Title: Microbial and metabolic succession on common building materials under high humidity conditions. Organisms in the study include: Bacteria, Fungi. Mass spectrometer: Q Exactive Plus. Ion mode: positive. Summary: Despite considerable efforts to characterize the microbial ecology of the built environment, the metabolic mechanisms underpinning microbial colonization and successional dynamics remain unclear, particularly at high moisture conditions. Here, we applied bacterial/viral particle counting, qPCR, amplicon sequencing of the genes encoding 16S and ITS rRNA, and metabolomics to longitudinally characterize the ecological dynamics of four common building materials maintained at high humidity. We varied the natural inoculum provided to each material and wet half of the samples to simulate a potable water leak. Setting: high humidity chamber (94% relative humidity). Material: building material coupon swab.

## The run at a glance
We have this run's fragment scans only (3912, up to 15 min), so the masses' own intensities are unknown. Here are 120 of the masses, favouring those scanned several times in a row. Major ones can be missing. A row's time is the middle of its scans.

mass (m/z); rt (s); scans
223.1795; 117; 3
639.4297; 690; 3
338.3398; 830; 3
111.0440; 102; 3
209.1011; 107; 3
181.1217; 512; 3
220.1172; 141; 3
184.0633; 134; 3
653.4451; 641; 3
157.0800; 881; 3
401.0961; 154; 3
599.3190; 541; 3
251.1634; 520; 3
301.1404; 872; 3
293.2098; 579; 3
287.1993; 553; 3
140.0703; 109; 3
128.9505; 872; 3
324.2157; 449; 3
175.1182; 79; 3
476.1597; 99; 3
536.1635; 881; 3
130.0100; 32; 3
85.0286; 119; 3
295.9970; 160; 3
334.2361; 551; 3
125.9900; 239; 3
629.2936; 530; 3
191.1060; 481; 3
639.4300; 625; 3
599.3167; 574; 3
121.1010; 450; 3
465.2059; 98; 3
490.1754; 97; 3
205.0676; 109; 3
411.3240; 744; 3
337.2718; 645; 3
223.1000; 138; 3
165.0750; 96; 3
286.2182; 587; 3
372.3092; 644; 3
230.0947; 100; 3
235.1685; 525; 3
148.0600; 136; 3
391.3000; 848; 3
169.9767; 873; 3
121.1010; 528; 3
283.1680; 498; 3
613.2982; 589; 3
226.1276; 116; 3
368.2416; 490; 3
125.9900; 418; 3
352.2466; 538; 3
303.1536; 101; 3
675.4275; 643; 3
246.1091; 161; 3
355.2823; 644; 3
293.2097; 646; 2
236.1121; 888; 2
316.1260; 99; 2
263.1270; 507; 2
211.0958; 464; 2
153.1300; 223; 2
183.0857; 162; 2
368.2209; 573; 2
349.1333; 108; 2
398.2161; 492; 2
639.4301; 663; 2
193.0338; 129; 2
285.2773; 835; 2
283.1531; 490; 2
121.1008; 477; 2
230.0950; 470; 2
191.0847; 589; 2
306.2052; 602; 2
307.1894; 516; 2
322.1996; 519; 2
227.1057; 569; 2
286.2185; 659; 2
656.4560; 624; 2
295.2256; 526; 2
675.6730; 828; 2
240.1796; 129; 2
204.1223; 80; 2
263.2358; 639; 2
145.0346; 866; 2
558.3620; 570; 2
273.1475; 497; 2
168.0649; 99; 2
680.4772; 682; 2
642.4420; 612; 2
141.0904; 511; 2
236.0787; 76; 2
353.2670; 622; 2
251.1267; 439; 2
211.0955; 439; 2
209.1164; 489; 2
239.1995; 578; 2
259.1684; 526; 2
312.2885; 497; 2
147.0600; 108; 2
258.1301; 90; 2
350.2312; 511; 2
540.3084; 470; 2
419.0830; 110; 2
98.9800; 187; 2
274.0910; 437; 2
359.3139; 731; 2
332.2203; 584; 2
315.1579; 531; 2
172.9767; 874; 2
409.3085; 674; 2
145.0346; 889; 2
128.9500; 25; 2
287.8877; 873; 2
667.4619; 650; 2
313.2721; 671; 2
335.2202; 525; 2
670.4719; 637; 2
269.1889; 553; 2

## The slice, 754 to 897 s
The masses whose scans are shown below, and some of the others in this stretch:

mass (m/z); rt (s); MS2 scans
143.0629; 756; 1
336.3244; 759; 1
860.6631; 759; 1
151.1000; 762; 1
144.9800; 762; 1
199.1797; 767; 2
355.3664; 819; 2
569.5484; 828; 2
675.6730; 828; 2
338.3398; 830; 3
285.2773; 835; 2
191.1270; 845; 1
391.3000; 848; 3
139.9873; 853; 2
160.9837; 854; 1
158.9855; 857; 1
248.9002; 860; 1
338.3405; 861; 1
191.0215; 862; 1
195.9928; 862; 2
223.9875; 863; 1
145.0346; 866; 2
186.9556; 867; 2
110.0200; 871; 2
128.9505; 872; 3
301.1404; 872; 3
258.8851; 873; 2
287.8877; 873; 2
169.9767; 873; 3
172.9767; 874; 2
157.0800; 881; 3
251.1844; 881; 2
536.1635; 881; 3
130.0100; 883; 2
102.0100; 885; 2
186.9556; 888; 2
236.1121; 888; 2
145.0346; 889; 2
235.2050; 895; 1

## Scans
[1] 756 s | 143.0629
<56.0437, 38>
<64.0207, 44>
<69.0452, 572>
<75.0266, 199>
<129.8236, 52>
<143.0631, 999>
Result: Likely formula C6H10N2S ([M+H]+, ion C6H11N2S+). Estimated probability 0.87.
Fragment ions: m/z 143.0631 C6H11N2S+ precursor | m/z 75.0266 C3H7S+ loss of C3H4N2 | m/z 69.0452 C3H5N2+ loss of C3H6S | m/z 64.0207 CH6NS+ loss of C5H5N

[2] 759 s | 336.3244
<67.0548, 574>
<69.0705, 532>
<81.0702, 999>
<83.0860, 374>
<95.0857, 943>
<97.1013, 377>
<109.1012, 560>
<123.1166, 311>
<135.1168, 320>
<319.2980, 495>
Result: Likely formula C22H41NO ([M+H]+, ion C22H42NO+). Estimated probability 0.70.
Fragment ions: m/z 319.2980 C22H39O+ loss of NH3 | m/z 135.1168 C10H15+ | m/z 123.1166 C9H15+ | m/z 109.1012 C8H13+ | m/z 97.1013 C7H13+ | m/z 95.0857 C7H11+ | m/z 83.0860 C6H11+ | m/z 81.0702 C6H9+ | m/z 69.0705 C5H9+ | m/z 67.0548 C5H7+

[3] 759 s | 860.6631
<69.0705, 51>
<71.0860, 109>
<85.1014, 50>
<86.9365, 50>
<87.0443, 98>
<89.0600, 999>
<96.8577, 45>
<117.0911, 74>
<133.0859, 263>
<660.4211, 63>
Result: Tentatively CCCCCCCCCCCCCCCCCCOCCOCCOCCOCCOCCOCCOCCOCCOCCOCCOCCOCCOCCO or a related isomer (C44H90O14, [M+NH4]+). Estimated probability 0.57. Likely class: Organooxygen compounds.
Fragment ions: m/z 133.0859 C6H13O3+ | m/z 117.0911 C6H13O2+ | m/z 89.0600 C4H9O2+ | m/z 87.0443 C4H7O2+ | m/z 85.1014 C6H13+ | m/z 71.0860 C5H11+ | m/z 69.0705 C5H9+

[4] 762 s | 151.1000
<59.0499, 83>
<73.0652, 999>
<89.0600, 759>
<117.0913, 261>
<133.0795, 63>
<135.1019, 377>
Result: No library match. Formula: undetermined.

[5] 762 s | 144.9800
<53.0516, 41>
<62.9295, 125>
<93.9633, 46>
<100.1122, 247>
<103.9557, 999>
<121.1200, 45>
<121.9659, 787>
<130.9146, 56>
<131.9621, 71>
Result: Reads as inorganic or metal-containing ion. Estimated probability 0.80.

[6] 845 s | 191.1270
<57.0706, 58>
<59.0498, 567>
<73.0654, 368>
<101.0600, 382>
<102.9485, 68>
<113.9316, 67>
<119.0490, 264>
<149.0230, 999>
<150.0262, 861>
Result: Likely formula C9H18O4 ([M+H]+, ion C9H19O4+). Some main peaks are unassigned, so the spectrum may be mixed.

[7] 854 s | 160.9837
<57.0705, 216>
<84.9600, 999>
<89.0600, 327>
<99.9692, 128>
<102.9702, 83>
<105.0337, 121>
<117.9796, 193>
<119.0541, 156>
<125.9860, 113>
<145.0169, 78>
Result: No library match. Formula: undetermined. Mass differences fit HNCO to 117.9796.

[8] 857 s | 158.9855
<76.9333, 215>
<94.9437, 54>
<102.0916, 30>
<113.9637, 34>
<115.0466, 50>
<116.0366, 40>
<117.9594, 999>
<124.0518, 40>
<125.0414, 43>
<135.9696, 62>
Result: Reads as inorganic or metal-containing ion. Estimated probability 0.80.

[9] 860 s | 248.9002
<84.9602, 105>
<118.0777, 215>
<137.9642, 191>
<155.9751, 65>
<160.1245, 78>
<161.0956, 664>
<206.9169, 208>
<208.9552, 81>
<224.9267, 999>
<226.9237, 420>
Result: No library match. Formula: undetermined.

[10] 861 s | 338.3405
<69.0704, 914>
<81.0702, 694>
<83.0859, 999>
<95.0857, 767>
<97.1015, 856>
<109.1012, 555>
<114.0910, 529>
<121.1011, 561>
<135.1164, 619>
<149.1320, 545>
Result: Likely formula C22H43NO ([M+H]+, ion C22H44NO+). Estimated probability 0.92. Likely class: Fatty Acyls.
Fragment ions: m/z 149.1320 C11H17+ | m/z 135.1164 C10H15+ | m/z 121.1011 C9H13+ | m/z 114.0910 C6H12NO+ | m/z 109.1012 C8H13+ | m/z 97.1015 C7H13+ | m/z 95.0857 C7H11+ | m/z 83.0859 C6H11+ | m/z 81.0702 C6H9+ | m/z 69.0704 C5H9+

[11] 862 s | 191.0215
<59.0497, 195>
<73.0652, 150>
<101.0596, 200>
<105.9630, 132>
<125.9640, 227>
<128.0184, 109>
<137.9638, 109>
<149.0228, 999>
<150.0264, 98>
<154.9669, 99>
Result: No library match. Formula: undetermined. By mass alone: 59.0497 C3H7O+.

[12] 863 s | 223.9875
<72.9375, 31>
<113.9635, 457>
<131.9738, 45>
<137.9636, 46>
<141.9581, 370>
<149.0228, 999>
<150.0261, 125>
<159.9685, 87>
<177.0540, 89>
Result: Reads as inorganic or metal-containing ion. Estimated probability 0.80.

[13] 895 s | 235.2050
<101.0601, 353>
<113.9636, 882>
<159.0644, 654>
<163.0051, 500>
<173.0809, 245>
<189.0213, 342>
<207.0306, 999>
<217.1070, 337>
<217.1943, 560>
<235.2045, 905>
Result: Ion formula probably C16H27O+. Some main peaks are unassigned, so the spectrum may be mixed.

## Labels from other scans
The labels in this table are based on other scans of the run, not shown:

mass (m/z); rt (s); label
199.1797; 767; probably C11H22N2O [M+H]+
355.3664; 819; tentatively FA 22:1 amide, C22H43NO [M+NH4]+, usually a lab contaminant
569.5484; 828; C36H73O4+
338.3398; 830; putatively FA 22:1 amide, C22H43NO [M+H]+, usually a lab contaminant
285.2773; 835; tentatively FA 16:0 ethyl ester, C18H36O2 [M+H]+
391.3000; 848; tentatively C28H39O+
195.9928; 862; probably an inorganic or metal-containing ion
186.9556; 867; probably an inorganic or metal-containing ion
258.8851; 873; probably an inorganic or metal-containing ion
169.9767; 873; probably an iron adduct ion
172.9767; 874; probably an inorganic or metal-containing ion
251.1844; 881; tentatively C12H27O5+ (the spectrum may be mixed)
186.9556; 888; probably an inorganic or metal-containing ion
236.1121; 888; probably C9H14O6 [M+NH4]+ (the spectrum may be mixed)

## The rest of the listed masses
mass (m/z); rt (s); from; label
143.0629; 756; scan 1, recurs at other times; probably C6H10N2S [M+H]+ (perhaps background, or a peak's tail)
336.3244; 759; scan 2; probably C22H41NO [M+H]+
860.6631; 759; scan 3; tentatively CCCCCCCCCCCCCCCCCCOCCOCCOCCOCCOCCOCCOCCOCCOCCOCCOCCOCCOCCO or an isomer, C44H90O14 [M+NH4]+, usually a lab contaminant
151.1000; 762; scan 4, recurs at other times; unassigned (perhaps background, or a peak's tail)
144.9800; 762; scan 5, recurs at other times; probably an inorganic or metal-containing ion (perhaps background, or a peak's tail)
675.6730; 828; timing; probably [2M+H]+ of the molecule that gives 338.3398 (putatively FA 22:1 amide), usually a lab contaminant
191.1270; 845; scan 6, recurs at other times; probably C9H18O4 [M+H]+ (the spectrum may be mixed) (perhaps background, or a peak's tail)
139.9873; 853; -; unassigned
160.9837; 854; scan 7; unassigned
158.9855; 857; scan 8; probably an inorganic or metal-containing ion
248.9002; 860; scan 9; unassigned
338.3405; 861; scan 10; probably C22H43NO [M+H]+
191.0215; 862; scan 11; unassigned
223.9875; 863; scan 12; probably an inorganic or metal-containing ion
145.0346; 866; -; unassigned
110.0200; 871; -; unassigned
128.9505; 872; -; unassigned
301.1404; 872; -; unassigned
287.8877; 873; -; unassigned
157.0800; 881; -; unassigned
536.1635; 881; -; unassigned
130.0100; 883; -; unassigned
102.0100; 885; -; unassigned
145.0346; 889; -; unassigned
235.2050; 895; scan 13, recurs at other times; tentatively C16H27O+ (the spectrum may be mixed) (perhaps background, or a peak's tail)

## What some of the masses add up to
- At 830 s, 2 masses probably come from one molecule, putatively FA 22:1 amide (C22H43NO), usually a lab contaminant: 338.3398 [M+H]+ and 675.6730 [2M+H]+.